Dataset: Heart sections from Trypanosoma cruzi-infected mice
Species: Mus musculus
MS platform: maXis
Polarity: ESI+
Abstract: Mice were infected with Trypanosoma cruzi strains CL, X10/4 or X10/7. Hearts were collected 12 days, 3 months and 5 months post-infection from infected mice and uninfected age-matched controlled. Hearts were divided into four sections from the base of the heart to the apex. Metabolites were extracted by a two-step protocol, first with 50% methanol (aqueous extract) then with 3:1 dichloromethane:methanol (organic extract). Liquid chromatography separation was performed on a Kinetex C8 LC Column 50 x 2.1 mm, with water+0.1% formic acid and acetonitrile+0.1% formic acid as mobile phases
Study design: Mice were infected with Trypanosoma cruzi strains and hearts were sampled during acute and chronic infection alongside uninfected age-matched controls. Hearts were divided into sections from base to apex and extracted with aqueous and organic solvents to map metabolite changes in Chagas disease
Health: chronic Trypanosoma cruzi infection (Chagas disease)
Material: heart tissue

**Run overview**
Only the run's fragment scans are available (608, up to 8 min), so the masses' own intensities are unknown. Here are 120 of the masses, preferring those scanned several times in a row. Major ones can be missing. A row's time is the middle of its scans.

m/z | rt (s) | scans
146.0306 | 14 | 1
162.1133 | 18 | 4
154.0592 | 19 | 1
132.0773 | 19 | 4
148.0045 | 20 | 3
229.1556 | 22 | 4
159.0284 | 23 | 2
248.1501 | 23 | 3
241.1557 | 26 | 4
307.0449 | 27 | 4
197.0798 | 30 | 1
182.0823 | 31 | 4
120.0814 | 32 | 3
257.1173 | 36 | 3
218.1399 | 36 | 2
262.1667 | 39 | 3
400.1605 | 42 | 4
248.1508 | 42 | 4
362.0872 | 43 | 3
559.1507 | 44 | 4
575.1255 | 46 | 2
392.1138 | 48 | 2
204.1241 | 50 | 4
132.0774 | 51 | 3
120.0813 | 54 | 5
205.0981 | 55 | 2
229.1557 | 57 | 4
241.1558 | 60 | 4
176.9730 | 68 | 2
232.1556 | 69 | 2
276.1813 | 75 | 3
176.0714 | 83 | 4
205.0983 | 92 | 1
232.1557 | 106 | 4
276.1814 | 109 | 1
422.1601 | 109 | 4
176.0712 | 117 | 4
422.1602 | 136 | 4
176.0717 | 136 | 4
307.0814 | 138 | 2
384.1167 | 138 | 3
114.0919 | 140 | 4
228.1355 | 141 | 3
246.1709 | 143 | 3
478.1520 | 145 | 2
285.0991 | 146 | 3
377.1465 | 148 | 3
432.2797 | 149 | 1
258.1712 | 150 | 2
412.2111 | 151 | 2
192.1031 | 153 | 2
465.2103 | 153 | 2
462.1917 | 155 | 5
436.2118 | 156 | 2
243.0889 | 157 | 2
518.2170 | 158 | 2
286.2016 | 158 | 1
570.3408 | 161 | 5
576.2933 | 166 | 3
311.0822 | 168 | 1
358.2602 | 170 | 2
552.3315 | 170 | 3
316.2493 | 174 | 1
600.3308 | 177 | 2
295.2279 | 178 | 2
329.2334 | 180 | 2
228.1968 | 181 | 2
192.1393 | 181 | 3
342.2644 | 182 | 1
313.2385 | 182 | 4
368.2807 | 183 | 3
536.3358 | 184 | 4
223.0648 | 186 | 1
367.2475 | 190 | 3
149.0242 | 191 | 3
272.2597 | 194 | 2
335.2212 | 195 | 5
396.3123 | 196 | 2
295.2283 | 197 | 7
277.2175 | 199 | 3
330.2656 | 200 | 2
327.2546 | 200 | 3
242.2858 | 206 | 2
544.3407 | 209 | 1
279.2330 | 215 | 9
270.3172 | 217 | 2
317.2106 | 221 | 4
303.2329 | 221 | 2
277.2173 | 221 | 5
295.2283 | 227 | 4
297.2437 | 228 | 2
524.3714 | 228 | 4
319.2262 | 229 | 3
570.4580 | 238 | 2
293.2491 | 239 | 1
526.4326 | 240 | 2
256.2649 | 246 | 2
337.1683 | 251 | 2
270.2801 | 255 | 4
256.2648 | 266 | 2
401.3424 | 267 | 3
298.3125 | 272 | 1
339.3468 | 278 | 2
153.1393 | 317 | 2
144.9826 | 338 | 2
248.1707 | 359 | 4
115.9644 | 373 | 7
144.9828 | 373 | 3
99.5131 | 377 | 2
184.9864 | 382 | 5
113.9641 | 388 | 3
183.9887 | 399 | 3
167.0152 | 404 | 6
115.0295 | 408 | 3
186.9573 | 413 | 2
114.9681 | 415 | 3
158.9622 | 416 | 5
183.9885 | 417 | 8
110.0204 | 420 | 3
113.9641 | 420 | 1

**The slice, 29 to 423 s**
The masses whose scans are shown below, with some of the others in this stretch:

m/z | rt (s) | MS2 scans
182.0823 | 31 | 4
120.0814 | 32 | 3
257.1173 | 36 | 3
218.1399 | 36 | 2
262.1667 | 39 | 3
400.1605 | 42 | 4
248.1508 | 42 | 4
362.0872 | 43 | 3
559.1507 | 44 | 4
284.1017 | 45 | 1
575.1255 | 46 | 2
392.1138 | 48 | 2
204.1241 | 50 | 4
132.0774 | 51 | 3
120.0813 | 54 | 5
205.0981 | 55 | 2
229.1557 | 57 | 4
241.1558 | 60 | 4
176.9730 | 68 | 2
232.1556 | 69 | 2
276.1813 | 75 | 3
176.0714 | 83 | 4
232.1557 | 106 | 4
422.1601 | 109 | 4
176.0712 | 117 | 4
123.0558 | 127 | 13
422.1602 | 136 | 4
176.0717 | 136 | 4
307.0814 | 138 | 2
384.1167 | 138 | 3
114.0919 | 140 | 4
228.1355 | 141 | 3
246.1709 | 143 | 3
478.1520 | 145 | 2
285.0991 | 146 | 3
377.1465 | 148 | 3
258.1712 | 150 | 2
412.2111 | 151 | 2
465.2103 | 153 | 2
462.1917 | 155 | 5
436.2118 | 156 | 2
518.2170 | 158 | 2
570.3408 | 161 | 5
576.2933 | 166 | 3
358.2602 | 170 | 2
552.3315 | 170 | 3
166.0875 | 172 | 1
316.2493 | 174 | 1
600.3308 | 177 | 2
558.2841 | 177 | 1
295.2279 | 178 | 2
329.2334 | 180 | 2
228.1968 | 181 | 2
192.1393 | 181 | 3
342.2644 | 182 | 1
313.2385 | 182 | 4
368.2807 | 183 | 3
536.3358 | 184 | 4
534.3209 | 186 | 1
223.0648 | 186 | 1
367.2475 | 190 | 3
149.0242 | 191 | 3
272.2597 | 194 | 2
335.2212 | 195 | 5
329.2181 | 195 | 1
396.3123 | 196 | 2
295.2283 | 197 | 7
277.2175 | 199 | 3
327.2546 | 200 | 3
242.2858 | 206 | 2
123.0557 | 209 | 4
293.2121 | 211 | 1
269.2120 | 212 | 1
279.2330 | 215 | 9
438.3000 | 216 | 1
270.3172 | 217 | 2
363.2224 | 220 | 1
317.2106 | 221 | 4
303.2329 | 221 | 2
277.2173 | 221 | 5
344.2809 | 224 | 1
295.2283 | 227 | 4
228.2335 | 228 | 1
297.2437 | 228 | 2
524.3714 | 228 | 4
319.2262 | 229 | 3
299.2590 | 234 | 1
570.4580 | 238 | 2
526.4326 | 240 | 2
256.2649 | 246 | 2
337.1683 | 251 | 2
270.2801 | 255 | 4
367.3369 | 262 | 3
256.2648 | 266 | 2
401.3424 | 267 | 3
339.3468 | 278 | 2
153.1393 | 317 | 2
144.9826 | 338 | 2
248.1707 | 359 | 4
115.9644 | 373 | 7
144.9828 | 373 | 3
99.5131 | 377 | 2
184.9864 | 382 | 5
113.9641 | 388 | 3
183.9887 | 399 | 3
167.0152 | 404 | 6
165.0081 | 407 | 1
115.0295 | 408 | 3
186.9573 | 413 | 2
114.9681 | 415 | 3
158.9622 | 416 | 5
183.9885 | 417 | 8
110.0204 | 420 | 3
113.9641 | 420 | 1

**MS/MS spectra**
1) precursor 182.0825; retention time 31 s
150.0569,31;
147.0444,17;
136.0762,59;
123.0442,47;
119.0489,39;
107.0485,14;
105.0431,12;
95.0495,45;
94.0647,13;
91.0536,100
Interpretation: Ion formula C9H12NO3+; adduct and structure open. Estimated probability 1.00.
Assigned peaks: 91.0536 C7H7+ loss of C2H5NO3 | 94.0647 C6H8N+ loss of C3H4O3 | 95.0495 C6H7O+ loss of C3H5NO2 | 107.0485 C7H7O+ loss of C2H5NO2 | 119.0489 C8H7O+ loss of CH5NO2 | 123.0442 C7H7O2+ loss of C2H5NO | 136.0762 C8H10NO+ loss of CH2O2 | 147.0444 C9H7O2+ loss of H2O + NH3

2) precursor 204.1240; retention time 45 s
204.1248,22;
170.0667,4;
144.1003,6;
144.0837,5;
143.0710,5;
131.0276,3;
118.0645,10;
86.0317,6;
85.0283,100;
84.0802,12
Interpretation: Ion formula C9H18NO4+; adduct and structure open. This scan alone may not settle the call. Estimated probability 0.98.
Assigned peaks: 84.0802 C5H10N+ | 85.0283 C4H5O2+ | 118.0645 C8H8N+ | 143.0710 C7H11O3+ loss of C2H7NO | 204.1248 precursor

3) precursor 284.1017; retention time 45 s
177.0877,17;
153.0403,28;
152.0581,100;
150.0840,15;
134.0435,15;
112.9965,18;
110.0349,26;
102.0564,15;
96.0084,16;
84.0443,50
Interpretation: Likely Guanosine, Nc1nc2c(ncn2C2OC(CO)C(O)C2O)c(=O)[nH]1 or a close isomer (C10H13N5O5, [M+H]+). This scan alone may not settle the call. Estimated probability 0.76.
Chance of each structure for C10H13N5O5 [M+H]+: Guanosine, Nc1nc2c(ncn2C2OC(CO)C(O)C2O)c(=O)[nH]1: 0.31 | other: 0.69
Assigned peaks: 84.0443 C4H6NO+ | 96.0084 C4H2NO2+ | 110.0349 C4H4N3O+ | 153.0403 C5H5N4O2+

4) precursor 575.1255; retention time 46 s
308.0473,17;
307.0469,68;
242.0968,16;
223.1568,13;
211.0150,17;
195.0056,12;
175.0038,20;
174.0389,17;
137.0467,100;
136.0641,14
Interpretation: Unassigned.

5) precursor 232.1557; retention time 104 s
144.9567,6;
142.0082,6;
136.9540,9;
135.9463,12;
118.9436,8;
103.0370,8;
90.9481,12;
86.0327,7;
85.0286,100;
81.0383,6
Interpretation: Ion formula C11H22NO4+; adduct and structure open. Estimated probability 0.99.
Assigned peaks: 85.0286 C4H5O2+

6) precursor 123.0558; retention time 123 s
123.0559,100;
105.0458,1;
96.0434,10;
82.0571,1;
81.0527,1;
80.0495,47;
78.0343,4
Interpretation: Nicotinamide, NC(=O)c1cccnc1; C6H6N2O, [M+H]+. No standard was run. Estimated probability 0.90.
Chance of each structure for C6H6N2O [M+H]+: Nicotinamide, NC(=O)c1cccnc1: 0.90 | other: 0.10
Assigned peaks: 78.0343 C5H4N+ loss of CH3NO | 80.0495 C5H6N+ loss of HNCO | 123.0559 precursor

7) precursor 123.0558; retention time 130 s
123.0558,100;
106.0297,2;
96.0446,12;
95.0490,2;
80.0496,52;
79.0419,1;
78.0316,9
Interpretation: Nicotinamide, NC(=O)c1cccnc1; C6H6N2O, [M+H]+. No standard was run. Estimated probability 0.91.
Chance of each structure for C6H6N2O [M+H]+: Nicotinamide, NC(=O)c1cccnc1: 0.91 | other: 0.09
Assigned peaks: 80.0496 C5H6N+ loss of HNCO | 96.0446 C5H6NO+ loss of HCN | 123.0558 precursor

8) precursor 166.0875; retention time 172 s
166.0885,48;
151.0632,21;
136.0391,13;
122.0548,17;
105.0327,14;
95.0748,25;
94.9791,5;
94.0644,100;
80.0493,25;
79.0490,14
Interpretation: Ion formula C9H12NO2+; adduct and structure open. Estimated probability 0.94.
Chance of each structure for C9H11NO2 [M+H]+: 2,3-dimethyl-5-(methylamino)cyclohexa-2,5-diene-1,4-dione, CNC1=CC(=O)C(C)=C(C)C1=O: 0.12 | 2-(dimethylamino)-5-methylcyclohexa-2,5-diene-1,4-dione, CC1=CC(=O)C(N(C)C)=CC1=O: 0.04 | other: 0.84
Assigned peaks: 80.0493 C5H6N+ loss of C4H6O2 | 94.0644 C6H8N+ loss of C3H4O2 | 105.0327 C7H5O+ loss of C2H7NO | 136.0391 C7H6NO2+ loss of C2H6 | 151.0632 C8H9NO2+• | 166.0885 precursor

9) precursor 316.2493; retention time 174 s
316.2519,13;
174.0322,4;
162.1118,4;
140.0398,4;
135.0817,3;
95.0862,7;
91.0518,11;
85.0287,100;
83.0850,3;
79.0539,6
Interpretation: Ion formula C17H34NO4+; adduct and structure open. Estimated probability 1.00.
Assigned peaks: 79.0539 C6H7+ | 85.0287 C4H5O2+ | 95.0862 C7H11+ | 316.2519 precursor

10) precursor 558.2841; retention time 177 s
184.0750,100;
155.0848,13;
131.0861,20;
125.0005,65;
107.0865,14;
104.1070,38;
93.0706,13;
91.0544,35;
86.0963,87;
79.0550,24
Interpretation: Low-mass fragments fit 131.0861 C10H11+, 107.0865 C8H11+, 104.1070 C5H14NO+, 93.0706 C7H9+, 91.0544 C7H7+, 86.0963 C5H12N+, 79.0550 C6H7+. Often a marker: 104.1070 (choline), 91.0544 (benzyl or tropylium); isomers are possible.

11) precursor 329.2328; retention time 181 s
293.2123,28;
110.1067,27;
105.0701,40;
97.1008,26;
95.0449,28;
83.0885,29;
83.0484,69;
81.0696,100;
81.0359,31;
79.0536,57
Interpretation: Ion formula C18H33O5+; adduct and structure open. Much of the strong signal is not assigned to this ion.

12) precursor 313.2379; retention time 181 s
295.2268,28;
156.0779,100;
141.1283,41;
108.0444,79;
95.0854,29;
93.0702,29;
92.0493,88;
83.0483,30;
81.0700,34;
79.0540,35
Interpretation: C18H33O4+; most likely C18H32O4 as [M+H]+. No structure assigned. Estimated probability 0.71.
Assigned peaks: 79.0540 C6H7+ | 81.0700 C6H9+ | 83.0483 C5H7O+ | 93.0702 C7H9+ | 95.0854 C7H11+ | 141.1283 C9H17O+ | 295.2268 C18H31O3+ loss of H2O

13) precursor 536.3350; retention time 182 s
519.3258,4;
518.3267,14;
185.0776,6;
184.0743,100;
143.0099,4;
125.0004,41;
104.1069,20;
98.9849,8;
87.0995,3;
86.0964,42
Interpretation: C26H51NO8P+; most likely C26H50NO8P as [M+H]+. No structure assigned. Estimated probability 0.99.
Assigned peaks: 86.0964 C5H12N+ | 98.9849 H4O4P+ | 104.1069 C5H14NO+ | 125.0004 C2H6O4P+ | 184.0743 C5H15NO4P+ | 518.3267 C26H49NO7P+ loss of H2O

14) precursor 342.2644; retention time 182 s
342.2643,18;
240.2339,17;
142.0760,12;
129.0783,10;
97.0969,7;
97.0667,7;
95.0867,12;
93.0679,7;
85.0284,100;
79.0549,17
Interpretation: Best ion formula, uncertain: C19H36NO4+. Estimated probability 0.54.
Assigned peaks: 79.0549 C6H7+ | 85.0284 C4H5O2+ | 95.0867 C7H11+ | 240.2339 C15H30NO+ | 342.2643 precursor

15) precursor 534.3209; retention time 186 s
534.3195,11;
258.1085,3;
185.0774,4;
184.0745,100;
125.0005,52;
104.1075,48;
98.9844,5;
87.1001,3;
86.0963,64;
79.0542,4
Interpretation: Probably PC 18:2, C26H48NO8P, as [M+H]+. Estimated probability 0.70.
Assigned peaks: 79.0542 C6H7+ | 86.0963 C5H12N+ | 98.9844 H4O4P+ | 104.1075 C5H14NO+ | 125.0005 C2H6O4P+ | 184.0745 C5H15NO4P+ | 534.3195 precursor

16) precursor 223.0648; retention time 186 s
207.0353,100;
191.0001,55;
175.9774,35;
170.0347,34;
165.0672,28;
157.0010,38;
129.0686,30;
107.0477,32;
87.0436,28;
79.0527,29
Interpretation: Best ion formula, uncertain: C9H19S3+. This scan alone may not settle the call. Much of the strong signal is not assigned to this ion.

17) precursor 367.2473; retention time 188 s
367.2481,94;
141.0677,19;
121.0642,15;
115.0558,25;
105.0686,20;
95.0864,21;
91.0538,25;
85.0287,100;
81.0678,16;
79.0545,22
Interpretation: Ion formula C21H35O5+; adduct and structure open. This scan alone may not settle the call. Estimated probability 0.96.
Assigned peaks: 79.0545 C6H7+ | 85.0287 C4H5O2+ | 91.0538 C7H7+ | 95.0864 C7H11+ | 121.0642 C8H9O+ | 367.2481 precursor

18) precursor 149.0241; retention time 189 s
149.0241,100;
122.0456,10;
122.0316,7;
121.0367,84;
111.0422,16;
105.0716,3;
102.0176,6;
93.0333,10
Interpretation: Best ion formula, uncertain: C8H5O3+.

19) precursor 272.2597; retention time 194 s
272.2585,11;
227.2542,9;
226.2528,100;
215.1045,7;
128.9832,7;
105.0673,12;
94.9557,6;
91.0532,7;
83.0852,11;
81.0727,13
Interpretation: C16H34NO2+; most likely C16H33NO2 as [M+H]+. No structure assigned. Estimated probability 0.88.
Assigned peaks: 83.0852 C6H11+ | 226.2528 C15H32N+ loss of CH2O2 | 272.2585 precursor

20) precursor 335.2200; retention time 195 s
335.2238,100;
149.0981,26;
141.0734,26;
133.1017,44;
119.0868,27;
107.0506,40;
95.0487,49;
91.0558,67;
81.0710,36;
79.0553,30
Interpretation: Low-mass fragments fit 133.1017 C10H13+, 119.0868 C9H11+, 81.0710 C6H9+, 79.0553 C6H7+.

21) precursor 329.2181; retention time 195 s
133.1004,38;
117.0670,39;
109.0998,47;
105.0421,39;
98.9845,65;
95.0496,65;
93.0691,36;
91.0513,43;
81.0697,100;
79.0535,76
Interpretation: Low-mass fragments fit 81.0697 C6H9+.

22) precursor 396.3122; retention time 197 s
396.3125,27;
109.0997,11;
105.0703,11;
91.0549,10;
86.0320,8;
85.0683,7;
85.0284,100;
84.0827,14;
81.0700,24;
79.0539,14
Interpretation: Ion formula C23H42NO4+; adduct and structure open. Estimated probability 0.94.
Assigned peaks: 79.0539 C6H7+ | 81.0700 C6H9+ | 85.0284 C4H5O2+ | 91.0549 C7H7+ | 105.0703 C8H9+ | 396.3125 precursor

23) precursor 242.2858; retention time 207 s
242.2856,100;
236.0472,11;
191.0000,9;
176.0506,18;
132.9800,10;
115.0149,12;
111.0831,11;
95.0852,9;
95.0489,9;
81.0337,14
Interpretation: Best ion formula, uncertain: C16H36N+.

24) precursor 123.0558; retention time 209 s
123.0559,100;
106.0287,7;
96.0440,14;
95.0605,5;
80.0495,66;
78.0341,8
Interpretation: Likely Nicotinamide, NC(=O)c1cccnc1 (C6H6N2O, [M+H]+). Estimated probability 0.89.
Chance of each structure for C6H6N2O [M+H]+: Nicotinamide, NC(=O)c1cccnc1: 0.89 | other: 0.11
Assigned peaks: 78.0341 C5H4N+ loss of CH3NO | 80.0495 C5H6N+ loss of HNCO | 95.0605 C5H7N2+ loss of CO | 96.0440 C5H6NO+ loss of HCN | 106.0287 C6H4NO+ loss of NH3 | 123.0559 precursor

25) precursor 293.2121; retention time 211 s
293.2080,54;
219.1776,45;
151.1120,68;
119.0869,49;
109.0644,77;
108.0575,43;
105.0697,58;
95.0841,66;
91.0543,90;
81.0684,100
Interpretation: Low-mass fragments fit 119.0869 C9H11+, 105.0697 C8H9+, 91.0543 C7H7+. Often a marker: 91.0543 (benzyl or tropylium); isomers are possible.

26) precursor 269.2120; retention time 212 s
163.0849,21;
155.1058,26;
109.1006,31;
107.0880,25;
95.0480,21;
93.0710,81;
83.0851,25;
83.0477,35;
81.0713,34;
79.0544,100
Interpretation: Ion formula C16H29O3+; adduct and structure open.

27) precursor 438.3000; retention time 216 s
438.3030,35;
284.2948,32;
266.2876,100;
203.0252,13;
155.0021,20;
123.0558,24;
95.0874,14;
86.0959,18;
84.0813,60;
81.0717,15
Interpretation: Ion formula C21H45NO6P+; adduct and structure open. This scan alone may not settle the call.

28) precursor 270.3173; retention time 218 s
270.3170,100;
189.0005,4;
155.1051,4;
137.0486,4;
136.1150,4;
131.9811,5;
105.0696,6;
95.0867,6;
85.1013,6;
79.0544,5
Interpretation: Ion formula C18H40N+; adduct and structure open.

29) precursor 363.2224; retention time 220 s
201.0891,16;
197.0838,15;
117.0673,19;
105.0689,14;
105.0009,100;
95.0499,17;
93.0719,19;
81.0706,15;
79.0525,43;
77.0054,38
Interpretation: Best ion formula, uncertain: C18H35O5S+. This scan alone may not settle the call.

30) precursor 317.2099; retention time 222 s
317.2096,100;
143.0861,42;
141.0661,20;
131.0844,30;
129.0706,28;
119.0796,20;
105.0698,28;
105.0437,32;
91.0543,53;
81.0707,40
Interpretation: Best ion formula, uncertain: C18H30NaO3+.

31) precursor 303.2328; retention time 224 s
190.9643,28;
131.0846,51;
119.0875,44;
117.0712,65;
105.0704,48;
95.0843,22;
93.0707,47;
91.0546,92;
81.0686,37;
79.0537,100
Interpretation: Ion formula C20H31O2+; adduct and structure open.

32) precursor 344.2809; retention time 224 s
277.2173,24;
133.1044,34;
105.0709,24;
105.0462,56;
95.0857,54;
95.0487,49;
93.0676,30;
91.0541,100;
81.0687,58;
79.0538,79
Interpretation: Best ion formula, uncertain: C19H38NO4+.

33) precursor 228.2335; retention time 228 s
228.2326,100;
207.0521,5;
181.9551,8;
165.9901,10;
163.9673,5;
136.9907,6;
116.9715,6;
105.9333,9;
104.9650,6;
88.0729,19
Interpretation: Ion formula C14H30NO+; adduct and structure open. This scan alone may not settle the call.

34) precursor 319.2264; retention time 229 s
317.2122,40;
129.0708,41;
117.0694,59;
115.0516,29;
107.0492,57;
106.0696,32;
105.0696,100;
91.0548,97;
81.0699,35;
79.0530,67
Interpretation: Ion formula C18H32NaO3+; adduct and structure open. This ion alone may not settle the call. Estimated probability 0.98.
Assigned peaks: 81.0699 C6H9+ | 91.0548 C7H7+ | 105.0696 C8H9+ | 107.0492 C7H7O+ | 117.0694 C9H9+ | 129.0708 C10H9+

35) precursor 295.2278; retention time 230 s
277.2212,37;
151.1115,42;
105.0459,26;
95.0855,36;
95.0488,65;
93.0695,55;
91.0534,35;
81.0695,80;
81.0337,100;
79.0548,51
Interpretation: Ion formula C18H31O3+; adduct and structure open. This scan alone may not settle the call. Estimated probability 0.97.
Assigned peaks: 79.0548 C6H7+ | 81.0337 C5H5O+ | 81.0695 C6H9+ | 93.0695 C7H9+ | 95.0488 C6H7O+ | 95.0855 C7H11+ | 151.1115 C10H15O+

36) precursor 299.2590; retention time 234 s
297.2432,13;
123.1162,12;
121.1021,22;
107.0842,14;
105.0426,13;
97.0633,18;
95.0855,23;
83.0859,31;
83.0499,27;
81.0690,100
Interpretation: Ion formula C18H35O3+; adduct and structure open. Estimated probability 0.99.
Chance of each structure for C18H34O3 [M+H]+: FA 18:1+1O, CCCCCCCCC1OC1CCCCCCCC(=O)O: 0.26 | 10-Oxooctadecanoic acid, CCCCCCCCC(=O)CCCCCCCCC(=O)O: 0.05 | other: 0.69
Assigned peaks: 81.0690 C6H9+ | 83.0499 C5H7O+ | 83.0859 C6H11+ | 95.0855 C7H11+ | 121.1021 C9H13+ | 123.1162 C9H15+

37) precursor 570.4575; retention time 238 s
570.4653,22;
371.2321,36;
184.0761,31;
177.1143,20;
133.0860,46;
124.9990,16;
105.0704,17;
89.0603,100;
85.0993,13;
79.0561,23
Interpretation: Low-mass fragments fit 105.0704 C8H9+, 89.0603 C4H9O2+. Often a marker: 89.0603 (polyethylene glycol unit); isomers are possible.

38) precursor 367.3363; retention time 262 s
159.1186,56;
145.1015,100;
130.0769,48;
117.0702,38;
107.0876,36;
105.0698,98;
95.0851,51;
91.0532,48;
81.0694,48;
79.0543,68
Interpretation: Best ion formula, uncertain: C27H43+. Estimated probability 0.84. Likely class: Steroids and steroid derivatives.
Assigned peaks: 79.0543 C6H7+ | 81.0694 C6H9+ | 95.0851 C7H11+ | 105.0698 C8H9+ | 117.0702 C9H9+ | 145.1015 C11H13+

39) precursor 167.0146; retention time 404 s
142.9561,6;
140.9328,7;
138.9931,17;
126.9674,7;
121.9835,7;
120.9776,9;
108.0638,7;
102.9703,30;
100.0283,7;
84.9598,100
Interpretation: Probably not a sample metabolite as such: calcium adduct ion, CaC5H7N2O2+. Estimated probability 0.83.

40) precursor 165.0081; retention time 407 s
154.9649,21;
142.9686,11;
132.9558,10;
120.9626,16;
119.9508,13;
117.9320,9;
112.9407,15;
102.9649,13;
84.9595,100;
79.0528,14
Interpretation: Precursor loses C2H7N to 119.9508.

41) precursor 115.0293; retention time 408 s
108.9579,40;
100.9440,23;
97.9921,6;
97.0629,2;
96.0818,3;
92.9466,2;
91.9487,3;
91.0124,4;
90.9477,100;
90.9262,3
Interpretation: Likely inorganic or metal-containing ion. Estimated probability 0.80.

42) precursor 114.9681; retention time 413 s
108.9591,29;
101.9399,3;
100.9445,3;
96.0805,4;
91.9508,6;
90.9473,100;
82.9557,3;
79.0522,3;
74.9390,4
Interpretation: Likely inorganic or metal-containing ion. Estimated probability 0.80.

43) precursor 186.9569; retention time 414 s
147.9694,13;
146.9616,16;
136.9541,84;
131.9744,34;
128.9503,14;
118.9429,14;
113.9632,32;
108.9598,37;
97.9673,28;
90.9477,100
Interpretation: Likely inorganic or metal-containing ion. Estimated probability 0.80.

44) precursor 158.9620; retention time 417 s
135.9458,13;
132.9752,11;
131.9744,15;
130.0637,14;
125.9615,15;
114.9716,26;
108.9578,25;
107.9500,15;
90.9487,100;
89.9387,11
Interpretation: Likely salt cluster ion. Estimated probability 0.80.

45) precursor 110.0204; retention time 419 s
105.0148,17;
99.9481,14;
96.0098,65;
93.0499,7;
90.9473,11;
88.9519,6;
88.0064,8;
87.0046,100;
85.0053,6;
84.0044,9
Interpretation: Likely inorganic or metal-containing ion. Estimated probability 0.92.

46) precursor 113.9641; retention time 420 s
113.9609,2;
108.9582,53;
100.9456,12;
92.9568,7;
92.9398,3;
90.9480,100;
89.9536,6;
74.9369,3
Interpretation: Likely inorganic or metal-containing ion. Estimated probability 0.80.

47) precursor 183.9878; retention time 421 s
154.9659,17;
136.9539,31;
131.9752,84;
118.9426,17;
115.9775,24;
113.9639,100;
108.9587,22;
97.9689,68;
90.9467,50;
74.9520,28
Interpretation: Likely inorganic or metal-containing ion. Estimated probability 0.80.

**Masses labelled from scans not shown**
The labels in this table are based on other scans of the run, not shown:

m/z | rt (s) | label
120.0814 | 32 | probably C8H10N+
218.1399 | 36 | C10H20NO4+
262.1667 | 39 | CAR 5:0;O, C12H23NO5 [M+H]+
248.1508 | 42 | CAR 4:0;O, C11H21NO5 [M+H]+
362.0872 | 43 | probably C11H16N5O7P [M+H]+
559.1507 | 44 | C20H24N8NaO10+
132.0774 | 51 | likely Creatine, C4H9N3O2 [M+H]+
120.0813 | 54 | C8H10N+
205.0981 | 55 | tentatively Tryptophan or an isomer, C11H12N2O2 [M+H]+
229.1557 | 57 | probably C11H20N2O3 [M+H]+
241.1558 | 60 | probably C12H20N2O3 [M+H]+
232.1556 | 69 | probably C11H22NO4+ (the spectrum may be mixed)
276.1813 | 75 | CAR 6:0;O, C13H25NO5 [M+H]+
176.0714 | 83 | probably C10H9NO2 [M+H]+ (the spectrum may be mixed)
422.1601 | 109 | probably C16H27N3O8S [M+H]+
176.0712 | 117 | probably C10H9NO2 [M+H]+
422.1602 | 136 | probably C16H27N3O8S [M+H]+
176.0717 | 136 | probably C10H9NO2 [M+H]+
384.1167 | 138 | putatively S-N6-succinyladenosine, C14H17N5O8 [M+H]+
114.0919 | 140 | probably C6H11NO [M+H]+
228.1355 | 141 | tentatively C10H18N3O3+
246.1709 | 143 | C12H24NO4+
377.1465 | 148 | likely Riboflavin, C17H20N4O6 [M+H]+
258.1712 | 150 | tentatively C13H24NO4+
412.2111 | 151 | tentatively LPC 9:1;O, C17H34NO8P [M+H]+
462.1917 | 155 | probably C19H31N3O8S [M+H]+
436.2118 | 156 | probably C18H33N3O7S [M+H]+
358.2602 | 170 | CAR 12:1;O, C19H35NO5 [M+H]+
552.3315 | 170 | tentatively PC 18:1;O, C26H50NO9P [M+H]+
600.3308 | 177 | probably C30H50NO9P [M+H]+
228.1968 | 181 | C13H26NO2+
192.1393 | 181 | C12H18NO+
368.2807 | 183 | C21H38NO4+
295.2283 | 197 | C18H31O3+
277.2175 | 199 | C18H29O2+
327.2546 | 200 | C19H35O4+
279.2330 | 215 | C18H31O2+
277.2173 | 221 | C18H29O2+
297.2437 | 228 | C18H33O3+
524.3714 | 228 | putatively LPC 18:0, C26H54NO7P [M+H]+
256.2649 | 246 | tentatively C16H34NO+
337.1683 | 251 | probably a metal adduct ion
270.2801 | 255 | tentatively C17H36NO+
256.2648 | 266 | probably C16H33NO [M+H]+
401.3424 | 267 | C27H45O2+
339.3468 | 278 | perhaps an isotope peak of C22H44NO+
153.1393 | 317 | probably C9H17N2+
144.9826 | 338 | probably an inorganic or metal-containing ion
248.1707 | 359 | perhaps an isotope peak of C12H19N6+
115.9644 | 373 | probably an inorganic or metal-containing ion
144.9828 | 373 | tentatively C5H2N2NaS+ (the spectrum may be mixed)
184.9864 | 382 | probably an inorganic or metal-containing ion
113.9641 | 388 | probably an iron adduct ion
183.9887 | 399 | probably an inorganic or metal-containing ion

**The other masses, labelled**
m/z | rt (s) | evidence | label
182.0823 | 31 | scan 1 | C9H12NO3+
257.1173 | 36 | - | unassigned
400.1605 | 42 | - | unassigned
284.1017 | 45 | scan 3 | likely Guanosine or an isomer, C10H13N5O5 [M+H]+
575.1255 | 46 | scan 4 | unassigned
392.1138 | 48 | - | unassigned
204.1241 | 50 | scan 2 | probably C9H18NO4+
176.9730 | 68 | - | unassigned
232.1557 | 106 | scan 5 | C11H22NO4+
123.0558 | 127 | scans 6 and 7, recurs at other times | Nicotinamide, C6H6N2O [M+H]+ (perhaps background, or a peak's tail)
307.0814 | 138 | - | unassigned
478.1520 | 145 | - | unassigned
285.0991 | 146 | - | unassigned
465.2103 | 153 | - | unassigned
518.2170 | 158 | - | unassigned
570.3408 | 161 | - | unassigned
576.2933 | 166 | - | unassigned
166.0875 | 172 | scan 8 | C9H12NO2+
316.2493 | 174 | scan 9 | C17H34NO4+
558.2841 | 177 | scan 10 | unassigned
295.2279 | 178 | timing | probably [M+H-H2O]+ of the molecule that gives 313.2385 (C18H32O4)
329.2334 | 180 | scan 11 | probably C18H33O5+ (the spectrum may be mixed)
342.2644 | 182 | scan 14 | tentatively C19H36NO4+
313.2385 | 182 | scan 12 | probably C18H32O4 [M+H]+
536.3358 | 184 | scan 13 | probably C26H50NO8P [M+H]+
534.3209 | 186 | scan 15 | likely PC 18:2, C26H48NO8P [M+H]+
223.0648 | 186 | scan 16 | tentatively C9H19S3+ (the spectrum may be mixed)
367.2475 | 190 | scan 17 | probably C21H35O5+
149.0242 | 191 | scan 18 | tentatively C8H5O3+
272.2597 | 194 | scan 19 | probably C16H33NO2 [M+H]+
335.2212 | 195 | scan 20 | unassigned
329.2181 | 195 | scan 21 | unassigned
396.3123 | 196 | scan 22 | C23H42NO4+
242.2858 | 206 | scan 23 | tentatively C16H36N+
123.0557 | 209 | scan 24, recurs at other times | likely Nicotinamide, C6H6N2O [M+H]+ (perhaps background, or a peak's tail)
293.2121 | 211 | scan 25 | unassigned
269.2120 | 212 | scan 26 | probably C16H29O3+
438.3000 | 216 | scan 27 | probably C21H45NO6P+
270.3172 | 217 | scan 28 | probably C18H40N+
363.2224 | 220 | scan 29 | tentatively C18H35O5S+
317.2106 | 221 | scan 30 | tentatively C18H30NaO3+
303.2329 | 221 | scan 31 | probably C20H31O2+
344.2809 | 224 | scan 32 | tentatively C19H38NO4+
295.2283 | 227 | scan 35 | probably C18H31O3+
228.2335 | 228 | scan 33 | probably C14H30NO+
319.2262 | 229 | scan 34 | probably C18H32NaO3+
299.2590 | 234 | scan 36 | C18H35O3+
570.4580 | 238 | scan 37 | unassigned
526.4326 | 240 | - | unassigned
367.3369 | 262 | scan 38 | tentatively C27H43+
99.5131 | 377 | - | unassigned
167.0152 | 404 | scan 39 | probably a calcium adduct ion
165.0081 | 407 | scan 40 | unassigned
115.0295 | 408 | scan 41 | probably an inorganic or metal-containing ion
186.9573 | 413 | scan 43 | probably an inorganic or metal-containing ion
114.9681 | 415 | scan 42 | probably an inorganic or metal-containing ion
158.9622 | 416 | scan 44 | probably a salt cluster ion
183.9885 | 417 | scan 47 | probably an inorganic or metal-containing ion
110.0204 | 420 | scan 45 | probably an inorganic or metal-containing ion
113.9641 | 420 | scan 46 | probably an inorganic or metal-containing ion

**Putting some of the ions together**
- At 182 s, 2 masses probably come from one molecule, C18H32O4: 313.2385 [M+H]+ and 295.2279 [M+H-H2O]+.